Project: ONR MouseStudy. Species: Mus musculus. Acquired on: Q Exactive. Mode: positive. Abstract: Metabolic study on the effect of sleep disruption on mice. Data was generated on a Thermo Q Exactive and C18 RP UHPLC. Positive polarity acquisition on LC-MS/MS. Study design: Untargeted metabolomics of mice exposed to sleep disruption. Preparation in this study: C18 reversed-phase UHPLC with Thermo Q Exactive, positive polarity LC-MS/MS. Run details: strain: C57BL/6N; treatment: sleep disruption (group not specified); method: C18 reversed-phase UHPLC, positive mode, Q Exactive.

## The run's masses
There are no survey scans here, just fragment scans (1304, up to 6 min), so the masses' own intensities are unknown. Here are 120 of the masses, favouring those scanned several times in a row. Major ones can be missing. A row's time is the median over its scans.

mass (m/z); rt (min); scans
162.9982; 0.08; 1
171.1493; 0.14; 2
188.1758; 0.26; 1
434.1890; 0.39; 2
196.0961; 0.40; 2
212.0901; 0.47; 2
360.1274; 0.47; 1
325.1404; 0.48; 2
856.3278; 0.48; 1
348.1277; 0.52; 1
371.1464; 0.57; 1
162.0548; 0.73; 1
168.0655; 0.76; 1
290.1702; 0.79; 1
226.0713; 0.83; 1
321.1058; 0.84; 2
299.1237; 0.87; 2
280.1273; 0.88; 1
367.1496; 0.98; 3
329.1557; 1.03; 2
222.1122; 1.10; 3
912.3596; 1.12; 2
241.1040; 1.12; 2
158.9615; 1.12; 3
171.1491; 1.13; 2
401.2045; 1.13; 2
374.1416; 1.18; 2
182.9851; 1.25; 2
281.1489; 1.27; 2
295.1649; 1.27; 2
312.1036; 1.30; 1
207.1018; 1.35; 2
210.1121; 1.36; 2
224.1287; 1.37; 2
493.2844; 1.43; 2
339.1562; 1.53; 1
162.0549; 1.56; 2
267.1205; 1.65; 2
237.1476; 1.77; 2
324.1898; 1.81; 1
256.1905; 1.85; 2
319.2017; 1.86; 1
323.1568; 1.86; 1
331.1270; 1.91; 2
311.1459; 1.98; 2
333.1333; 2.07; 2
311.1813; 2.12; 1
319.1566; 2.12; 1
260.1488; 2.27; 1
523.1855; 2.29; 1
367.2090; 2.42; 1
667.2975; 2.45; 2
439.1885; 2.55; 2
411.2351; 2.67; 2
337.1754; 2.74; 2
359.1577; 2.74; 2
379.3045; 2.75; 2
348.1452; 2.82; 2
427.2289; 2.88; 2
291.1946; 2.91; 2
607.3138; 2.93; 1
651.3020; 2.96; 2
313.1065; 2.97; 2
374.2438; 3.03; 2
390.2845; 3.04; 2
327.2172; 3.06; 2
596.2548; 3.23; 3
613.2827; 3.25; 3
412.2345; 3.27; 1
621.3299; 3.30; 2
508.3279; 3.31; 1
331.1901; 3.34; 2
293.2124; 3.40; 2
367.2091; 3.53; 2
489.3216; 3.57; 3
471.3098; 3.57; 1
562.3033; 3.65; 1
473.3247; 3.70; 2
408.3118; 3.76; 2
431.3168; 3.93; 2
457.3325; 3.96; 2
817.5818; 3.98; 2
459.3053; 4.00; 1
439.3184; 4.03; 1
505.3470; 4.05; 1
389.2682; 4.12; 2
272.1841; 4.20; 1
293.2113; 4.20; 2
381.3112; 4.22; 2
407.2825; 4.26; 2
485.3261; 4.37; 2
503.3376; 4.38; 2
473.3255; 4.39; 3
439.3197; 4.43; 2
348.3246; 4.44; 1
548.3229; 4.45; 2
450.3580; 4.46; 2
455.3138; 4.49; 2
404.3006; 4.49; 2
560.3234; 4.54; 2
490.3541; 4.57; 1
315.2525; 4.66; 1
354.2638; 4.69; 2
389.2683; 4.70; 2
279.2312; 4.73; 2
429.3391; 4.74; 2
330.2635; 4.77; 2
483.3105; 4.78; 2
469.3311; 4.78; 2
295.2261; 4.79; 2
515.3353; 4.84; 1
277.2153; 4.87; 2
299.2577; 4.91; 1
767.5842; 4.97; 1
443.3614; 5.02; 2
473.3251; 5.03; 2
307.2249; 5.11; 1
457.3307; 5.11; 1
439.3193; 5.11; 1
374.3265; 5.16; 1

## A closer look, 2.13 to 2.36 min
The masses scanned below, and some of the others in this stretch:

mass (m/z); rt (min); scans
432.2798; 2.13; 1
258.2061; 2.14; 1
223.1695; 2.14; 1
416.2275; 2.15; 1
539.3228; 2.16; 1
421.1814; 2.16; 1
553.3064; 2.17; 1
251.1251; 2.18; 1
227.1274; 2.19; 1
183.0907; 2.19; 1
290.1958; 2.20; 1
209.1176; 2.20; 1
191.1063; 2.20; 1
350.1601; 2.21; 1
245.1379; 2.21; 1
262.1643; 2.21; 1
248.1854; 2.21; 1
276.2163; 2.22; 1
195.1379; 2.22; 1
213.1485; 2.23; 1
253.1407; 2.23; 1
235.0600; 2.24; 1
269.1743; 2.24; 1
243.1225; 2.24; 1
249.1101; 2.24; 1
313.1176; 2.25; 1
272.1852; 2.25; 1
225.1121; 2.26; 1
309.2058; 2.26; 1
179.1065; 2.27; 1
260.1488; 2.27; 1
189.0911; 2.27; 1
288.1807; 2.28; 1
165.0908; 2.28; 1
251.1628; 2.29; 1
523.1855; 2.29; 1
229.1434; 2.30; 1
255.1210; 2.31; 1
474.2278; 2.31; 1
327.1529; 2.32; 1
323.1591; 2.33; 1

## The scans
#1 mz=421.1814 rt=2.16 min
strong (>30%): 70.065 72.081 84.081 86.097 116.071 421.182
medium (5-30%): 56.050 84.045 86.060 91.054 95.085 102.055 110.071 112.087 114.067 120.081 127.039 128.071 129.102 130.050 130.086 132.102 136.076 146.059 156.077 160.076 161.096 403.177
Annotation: Low-mass fragments fit 130.050 C5H8NO3+, 120.081 C8H10N+, 116.071 C5H10NO2+, 112.087 C5H10N3+, 102.055 C4H8NO2+, 95.085 C7H11+, 91.054 C7H7+, 86.097 C5H12N+, 86.060 C4H8NO+, 84.081 C5H10N+, 84.045 C4H6NO+, 72.081 C4H10N+, 70.065 C4H8N+, 56.050 C3H6N+. Often a marker: 120.081 (phenylalanine immonium), 86.097 (leucine or isoleucine immonium), 84.081 (lysine or pipecolate immonium); isomers are possible. Ranked ion formulas (unconfirmed): C17H29N2O10+ 0.44. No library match.

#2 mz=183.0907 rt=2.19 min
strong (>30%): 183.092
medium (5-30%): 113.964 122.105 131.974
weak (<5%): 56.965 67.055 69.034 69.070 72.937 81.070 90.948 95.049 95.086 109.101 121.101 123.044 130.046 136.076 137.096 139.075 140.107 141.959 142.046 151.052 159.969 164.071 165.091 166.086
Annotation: Low-mass fragments fit 109.101 C8H13+, 81.070 C6H9+, 67.055 C5H7+. No confident formula. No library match.

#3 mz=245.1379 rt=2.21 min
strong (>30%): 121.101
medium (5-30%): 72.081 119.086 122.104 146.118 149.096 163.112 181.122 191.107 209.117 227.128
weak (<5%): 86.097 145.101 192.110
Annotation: Likely formula C12H20O5 ([M+H]+, ion C12H21O5+). Estimated probability 0.99.
Peak assignments: m/z 119.086 C9H11+; m/z 145.101 C11H13+; m/z 149.096 C10H13O+; m/z 163.112 C11H15O+; m/z 181.122 C11H17O2+ loss of CH2O2 + H2O; m/z 191.107 C12H15O2+ loss of 3 H2O; m/z 209.117 C12H17O3+ loss of 2 H2O; m/z 227.128 C12H19O4+ loss of H2O

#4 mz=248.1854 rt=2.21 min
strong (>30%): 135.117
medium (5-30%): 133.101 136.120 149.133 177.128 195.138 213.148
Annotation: Likely formula C12H22O4 ([M+NH4]+, ion C12H26NO4+). Estimated probability 0.99.
Peak assignments: m/z 135.117 C10H15+; m/z 149.133 C11H17+; m/z 177.128 C12H17O+; m/z 195.138 C12H19O2+ loss of 2 H2O + NH3; m/z 213.148 C12H21O3+ loss of H2O + NH3

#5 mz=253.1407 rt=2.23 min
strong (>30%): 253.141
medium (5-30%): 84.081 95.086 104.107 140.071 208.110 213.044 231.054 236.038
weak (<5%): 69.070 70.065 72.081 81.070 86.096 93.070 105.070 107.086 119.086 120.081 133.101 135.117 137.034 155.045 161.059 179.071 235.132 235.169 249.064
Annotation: Elutes with scan 4, and the two masses fit one molecule, C12H22O4, as [M+NH4]+ there and [M+Na]+ here. From this scan alone: Low-mass fragments fit 120.081 C8H10N+, 104.107 C5H14NO+, 95.086 C7H11+, 86.096 C5H12N+, 84.081 C5H10N+, 81.070 C6H9+, 72.081 C4H10N+, 70.065 C4H8N+, 69.070 C5H9+. Often a marker: 120.081 (phenylalanine immonium), 104.107 (choline), 86.096 (leucine or isoleucine immonium); isomers are possible. No confident formula. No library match.

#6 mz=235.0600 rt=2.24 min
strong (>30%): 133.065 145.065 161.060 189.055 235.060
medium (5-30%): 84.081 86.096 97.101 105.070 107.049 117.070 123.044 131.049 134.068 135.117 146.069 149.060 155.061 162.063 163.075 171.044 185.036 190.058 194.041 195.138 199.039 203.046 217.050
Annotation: Ion C12H11O5+; neutral C12H10O5, RDBE 8; structure open.
Peak assignments: m/z 105.070 C8H9+; m/z 107.049 C7H7O+; m/z 117.070 C9H9+; m/z 123.044 C7H7O2+; m/z 131.049 C9H7O+; m/z 133.065 C9H9O+; m/z 145.065 C10H9O+ loss of C2H2O4; m/z 149.060 C9H9O2+ loss of C3H2O3; m/z 161.060 C10H9O2+ loss of C2H2O3; m/z 163.075 C10H11O2+ loss of C2O3; m/z 171.044 C11H7O2+ loss of CH2O2 + H2O; m/z 189.055 C11H9O3+ loss of CH2O2; m/z 199.039 C12H7O3+ loss of 2 H2O; m/z 217.050 C12H9O4+ loss of H2O; m/z 235.060 C12H11O5+ (precursor)

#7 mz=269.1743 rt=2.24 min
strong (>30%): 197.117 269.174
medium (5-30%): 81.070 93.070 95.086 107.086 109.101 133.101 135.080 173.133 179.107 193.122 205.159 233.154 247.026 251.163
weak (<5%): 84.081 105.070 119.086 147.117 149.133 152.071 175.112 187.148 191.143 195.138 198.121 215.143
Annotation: Mass differences fit H2O to 251.163, 2 H2O to 233.154, 3 H2O to 215.143, CH2O2 + H2O to 205.159. Low-mass fragments fit 149.133 C11H17+, 147.117 C11H15+, 119.086 C9H11+, 109.101 C8H13+, 107.086 C8H11+, 105.070 C8H9+, 95.086 C7H11+, 93.070 C7H9+, 84.081 C5H10N+, 81.070 C6H9+. No confident formula. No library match.

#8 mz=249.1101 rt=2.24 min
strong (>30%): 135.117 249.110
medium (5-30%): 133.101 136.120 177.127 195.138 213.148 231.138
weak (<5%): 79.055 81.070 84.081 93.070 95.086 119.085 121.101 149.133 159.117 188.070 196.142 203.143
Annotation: Likely formula C12H18O4 ([M+Na]+, ion C12H18NaO4+). Estimated probability 0.77.
Peak assignments: m/z 79.055 C6H7+; m/z 81.070 C6H9+; m/z 93.070 C7H9+; m/z 95.086 C7H11+; m/z 119.085 C9H11+; m/z 135.117 C10H15+; m/z 249.110 C12H18NaO4+ (precursor)

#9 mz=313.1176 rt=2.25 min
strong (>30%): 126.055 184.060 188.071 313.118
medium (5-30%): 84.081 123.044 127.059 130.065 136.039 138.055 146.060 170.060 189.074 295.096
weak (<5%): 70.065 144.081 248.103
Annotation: Tentatively Calipyridone C, Cc1cc(O)cc(=O)n1C(Cc1c[nH]c2ccccc12)C(=O)O (C17H16N2O4, [M+H]+). Estimated probability 0.51.
Structure candidates for C17H16N2O4 [M+H]+, most likely first: Calipyridone C, Cc1cc(O)cc(=O)n1C(Cc1c[nH]c2ccccc12)C(=O)O: 0.51; 2-(2,6-dihydroxyanilino)-3-(1H-indol-3-yl)propanoic acid, O=C(O)C(Cc1c[nH]c2ccccc12)Nc1c(O)cccc1O: 0.03; something else: 0.46
Peak assignments: m/z 70.065 C4H8N+; m/z 84.081 C5H10N+; m/z 123.044 C7H7O2+; m/z 126.055 C6H8NO2+; m/z 130.065 C9H8N+; m/z 136.039 C7H6NO2+; m/z 138.055 C7H8NO2+; m/z 144.081 C10H10N+; m/z 146.060 C9H8NO+; m/z 170.060 C11H8NO+; m/z 184.060 C8H10NO4+; m/z 188.071 C11H10NO2+; m/z 313.118 C17H17N2O4+ (precursor)

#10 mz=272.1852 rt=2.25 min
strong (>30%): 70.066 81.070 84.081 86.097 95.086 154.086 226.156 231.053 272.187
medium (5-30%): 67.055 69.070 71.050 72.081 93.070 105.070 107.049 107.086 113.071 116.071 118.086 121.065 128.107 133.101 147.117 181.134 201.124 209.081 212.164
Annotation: Best ion formula, uncertain: C14H26NO4+. Estimated probability 0.53.
Peak assignments: m/z 67.055 C5H7+; m/z 69.070 C5H9+; m/z 70.066 C4H8N+; m/z 71.050 C4H7O+; m/z 72.081 C4H10N+; m/z 81.070 C6H9+; m/z 84.081 C5H10N+; m/z 86.097 C5H12N+; m/z 93.070 C7H9+; m/z 95.086 C7H11+; m/z 105.070 C8H9+; m/z 107.049 C7H7O+; m/z 107.086 C8H11+; m/z 116.071 C5H10NO2+; m/z 118.086 C5H12NO2+; m/z 121.065 C8H9O+; m/z 128.107 C7H14NO+; m/z 147.117 C11H15+; m/z 154.086 C8H12NO2+; m/z 212.164 C12H22NO2+ loss of C2H4O2; m/z 272.187 C14H26NO4+ (precursor)

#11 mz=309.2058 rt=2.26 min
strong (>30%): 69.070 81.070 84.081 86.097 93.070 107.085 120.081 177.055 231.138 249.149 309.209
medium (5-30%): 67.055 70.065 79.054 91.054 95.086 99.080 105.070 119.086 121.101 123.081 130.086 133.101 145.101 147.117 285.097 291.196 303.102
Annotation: Mass differences fit H2O to 291.196. Low-mass fragments fit 147.117 C11H15+, 145.101 C11H13+, 120.081 C8H10N+, 119.086 C9H11+, 107.085 C8H11+, 105.070 C8H9+, 95.086 C7H11+, 93.070 C7H9+, 91.054 C7H7+, 86.097 C5H12N+, 84.081 C5H10N+, 81.070 C6H9+, 79.054 C6H7+, 70.065 C4H8N+, 69.070 C5H9+, 67.055 C5H7+. Often a marker: 120.081 (phenylalanine immonium), 91.054 (benzyl or tropylium), 86.097 (leucine or isoleucine immonium); isomers are possible. No confident formula. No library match.

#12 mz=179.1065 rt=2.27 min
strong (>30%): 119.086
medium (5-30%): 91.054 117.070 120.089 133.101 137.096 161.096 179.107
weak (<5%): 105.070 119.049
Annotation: Likely formula C11H14O2 ([M+H]+, ion C11H15O2+). Estimated probability 0.79.
Peak assignments: m/z 91.054 C7H7+ loss of C4H8O2; m/z 105.070 C8H9+ loss of C3H6O2; m/z 117.070 C9H9+ loss of C2H6O2; m/z 119.049 C8H7O+ loss of C3H8O; m/z 119.086 C9H11+ loss of C2H4O2; m/z 137.096 C9H13O+ loss of C2H2O; m/z 161.096 C11H13O+ loss of H2O; m/z 179.107 C11H15O2+ (precursor)

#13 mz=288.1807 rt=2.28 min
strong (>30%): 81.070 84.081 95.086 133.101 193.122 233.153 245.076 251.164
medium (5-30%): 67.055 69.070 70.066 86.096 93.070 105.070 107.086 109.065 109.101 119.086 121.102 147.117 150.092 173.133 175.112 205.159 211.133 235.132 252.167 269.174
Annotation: Best ion formula, uncertain: C14H26NO5+. Estimated probability 0.78.
Peak assignments: m/z 67.055 C5H7+; m/z 69.070 C5H9+; m/z 81.070 C6H9+; m/z 93.070 C7H9+; m/z 95.086 C7H11+; m/z 105.070 C8H9+; m/z 107.086 C8H11+; m/z 109.065 C7H9O+; m/z 109.101 C8H13+; m/z 119.086 C9H11+; m/z 147.117 C11H15+; m/z 150.092 C9H12NO+; m/z 173.133 C13H17+; m/z 175.112 C12H15O+; m/z 193.122 C12H17O2+; m/z 211.133 C12H19O3+ loss of C2H7NO2; m/z 235.132 C14H19O3+ loss of 2 H2O + NH3

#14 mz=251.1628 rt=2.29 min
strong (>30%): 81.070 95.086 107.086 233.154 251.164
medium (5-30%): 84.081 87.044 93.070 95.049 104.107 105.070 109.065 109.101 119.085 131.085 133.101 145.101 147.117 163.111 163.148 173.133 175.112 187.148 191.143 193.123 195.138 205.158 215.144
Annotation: Mass differences fit H2O to 233.154, CH2O2 to 205.158, C2H4O2 to 191.143, CH2O2 + H2O to 187.148. Low-mass fragments fit 173.133 C13H17+, 163.148 C12H19+, 147.117 C11H15+, 145.101 C11H13+, 131.085 C10H11+, 119.085 C9H11+, 109.101 C8H13+, 107.086 C8H11+, 105.070 C8H9+, 104.107 C5H14NO+, 95.086 C7H11+, 93.070 C7H9+, 87.044 C4H7O2+, 84.081 C5H10N+, 81.070 C6H9+. Often a marker: 104.107 (choline), 84.081 (lysine or pipecolate immonium); isomers are possible. No confident formula. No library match.

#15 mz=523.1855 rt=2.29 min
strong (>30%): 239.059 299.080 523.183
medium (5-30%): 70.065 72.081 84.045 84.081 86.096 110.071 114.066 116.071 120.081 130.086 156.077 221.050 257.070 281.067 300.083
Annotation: Low-mass fragments fit 120.081 C8H10N+, 116.071 C5H10NO2+, 86.096 C5H12N+, 84.081 C5H10N+, 84.045 C4H6NO+, 72.081 C4H10N+, 70.065 C4H8N+. Often a marker: 86.096 (leucine or isoleucine immonium), 84.081 (lysine or pipecolate immonium), 70.065 (proline immonium); isomers are possible. No confident formula. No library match.

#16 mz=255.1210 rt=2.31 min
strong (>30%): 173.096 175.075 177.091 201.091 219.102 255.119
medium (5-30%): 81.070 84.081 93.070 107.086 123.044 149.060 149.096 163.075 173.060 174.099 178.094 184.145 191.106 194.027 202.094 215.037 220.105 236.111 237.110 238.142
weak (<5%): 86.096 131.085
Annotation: Best ion formula, uncertain: C13H19O5+. The call may need more than this one scan. Estimated probability 0.81.
Peak assignments: m/z 81.070 C6H9+; m/z 93.070 C7H9+; m/z 107.086 C8H11+; m/z 123.044 C7H7O2+; m/z 131.085 C10H11+; m/z 149.060 C9H9O2+; m/z 149.096 C10H13O+; m/z 163.075 C10H11O2+ loss of C3H8O3; m/z 173.060 C11H9O2+; m/z 173.096 C12H13O+; m/z 175.075 C11H11O2+; m/z 177.091 C11H13O2+ loss of C2H6O3; m/z 191.106 C12H15O2+ loss of CH2O2 + H2O; m/z 201.091 C13H13O2+ loss of 3 H2O; m/z 219.102 C13H15O3+ loss of 2 H2O

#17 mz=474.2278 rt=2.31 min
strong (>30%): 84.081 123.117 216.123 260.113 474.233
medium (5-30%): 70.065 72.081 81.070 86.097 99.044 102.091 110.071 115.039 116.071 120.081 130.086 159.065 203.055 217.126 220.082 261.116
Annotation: Low-mass fragments fit 123.117 C9H15+, 120.081 C8H10N+, 116.071 C5H10NO2+, 115.039 C5H7O3+, 86.097 C5H12N+, 84.081 C5H10N+, 81.070 C6H9+, 72.081 C4H10N+, 70.065 C4H8N+. Often a marker: 86.097 (leucine or isoleucine immonium), 84.081 (lysine or pipecolate immonium), 70.065 (proline immonium); isomers are possible. No confident formula. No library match.

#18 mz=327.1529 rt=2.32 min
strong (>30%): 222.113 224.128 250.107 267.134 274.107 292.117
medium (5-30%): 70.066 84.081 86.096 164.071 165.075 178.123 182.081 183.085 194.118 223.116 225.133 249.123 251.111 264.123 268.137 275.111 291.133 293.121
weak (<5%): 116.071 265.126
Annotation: Best ion formula, uncertain: C15H23N2O6+. Estimated probability 0.52.
Peak assignments: m/z 70.066 C4H8N+; m/z 84.081 C5H10N+; m/z 86.096 C5H12N+; m/z 116.071 C5H10NO2+; m/z 164.071 C9H10NO2+; m/z 165.075 C6H13O5+; m/z 178.123 C11H16NO+; m/z 182.081 C9H12NO3+; m/z 194.118 C11H16NO2+; m/z 222.113 C12H16NO3+; m/z 224.128 C12H18NO3+; m/z 249.123 C13H17N2O3+ loss of C2H6O3; m/z 250.107 C13H16NO4+ loss of C2H7NO2; m/z 264.123 C14H18NO4+ loss of CH5NO2; m/z 267.134 C13H19N2O4+ loss of C2H4O2; m/z 274.107 C15H16NO4+ loss of 2 H2O + NH3; m/z 291.133 C15H19N2O4+ loss of 2 H2O; m/z 292.117 C15H18NO5+ loss of H2O + NH3

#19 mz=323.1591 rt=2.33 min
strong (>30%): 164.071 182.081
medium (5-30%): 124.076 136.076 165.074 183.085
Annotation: Best ion formula, uncertain: C16H23N2O5+. Estimated probability 0.51.
Peak assignments: m/z 124.076 C7H10NO+; m/z 136.076 C8H10NO+; m/z 164.071 C9H10NO2+; m/z 182.081 C9H12NO3+

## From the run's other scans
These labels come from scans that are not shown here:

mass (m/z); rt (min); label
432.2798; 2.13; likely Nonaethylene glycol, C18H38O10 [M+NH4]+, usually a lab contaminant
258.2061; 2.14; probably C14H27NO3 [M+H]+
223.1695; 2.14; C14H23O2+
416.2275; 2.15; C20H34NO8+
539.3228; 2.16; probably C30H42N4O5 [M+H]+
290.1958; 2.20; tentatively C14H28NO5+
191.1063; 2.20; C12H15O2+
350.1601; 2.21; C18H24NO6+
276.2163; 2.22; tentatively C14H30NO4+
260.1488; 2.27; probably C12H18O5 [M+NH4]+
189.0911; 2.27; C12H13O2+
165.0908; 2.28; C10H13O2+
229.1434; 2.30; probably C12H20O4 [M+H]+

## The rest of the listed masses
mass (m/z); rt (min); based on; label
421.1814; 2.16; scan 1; unlabelled
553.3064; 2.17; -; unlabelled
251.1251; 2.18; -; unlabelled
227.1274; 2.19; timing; probably [M+H-H2O]+ of the molecule that gives 245.1379 (C12H20O5)
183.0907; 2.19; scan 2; unlabelled
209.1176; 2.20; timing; probably [M+H-2H2O]+ of the molecule that gives 245.1379 (C12H20O5)
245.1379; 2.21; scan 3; probably C12H20O5 [M+H]+
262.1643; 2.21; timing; probably [M+NH4]+ of the molecule that gives 245.1379 (C12H20O5)
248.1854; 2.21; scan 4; probably C12H22O4 [M+NH4]+
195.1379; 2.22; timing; probably [M+H-2H2O]+ of the molecule that gives 248.1854 (C12H22O4)
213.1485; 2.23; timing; probably [M+H-H2O]+ of the molecule that gives 248.1854 (C12H22O4)
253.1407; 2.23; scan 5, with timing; probably [M+Na]+ of the molecule that gives 248.1854 (C12H22O4)
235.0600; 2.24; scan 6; C12H11O5+
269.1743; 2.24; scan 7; unlabelled
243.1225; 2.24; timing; probably [M+H]+ of the molecule that gives 260.1488 (C12H18O5)
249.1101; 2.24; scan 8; probably C12H18O4 [M+Na]+
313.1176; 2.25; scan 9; tentatively Calipyridone C, C17H16N2O4 [M+H]+
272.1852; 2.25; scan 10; tentatively C14H26NO4+
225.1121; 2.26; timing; probably [M+H-H2O]+ of the molecule that gives 260.1488 (C12H18O5)
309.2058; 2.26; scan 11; unlabelled
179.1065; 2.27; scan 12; probably C11H14O2 [M+H]+
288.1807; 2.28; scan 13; tentatively C14H26NO5+
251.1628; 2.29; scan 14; unlabelled
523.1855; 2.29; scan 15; unlabelled
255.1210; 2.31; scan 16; tentatively C13H19O5+
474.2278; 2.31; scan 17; unlabelled
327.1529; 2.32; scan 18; tentatively C15H23N2O6+
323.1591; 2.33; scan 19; tentatively C16H23N2O5+

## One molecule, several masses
- At 2.21 min, 4 masses probably come from one molecule, C12H20O5: 245.1379 [M+H]+, 262.1643 [M+NH4]+, 227.1274 [M+H-H2O]+ and 209.1176 [M+H-2H2O]+.
- At 2.21 min, 4 masses probably come from one molecule, C12H22O4: 248.1854 [M+NH4]+, 253.1407 [M+Na]+, 213.1485 [M+H-H2O]+ and 195.1379 [M+H-2H2O]+.
- At 2.27 min, 3 masses probably come from one molecule, C12H18O5: 260.1488 [M+NH4]+, 243.1225 [M+H]+ and 225.1121 [M+H-H2O]+.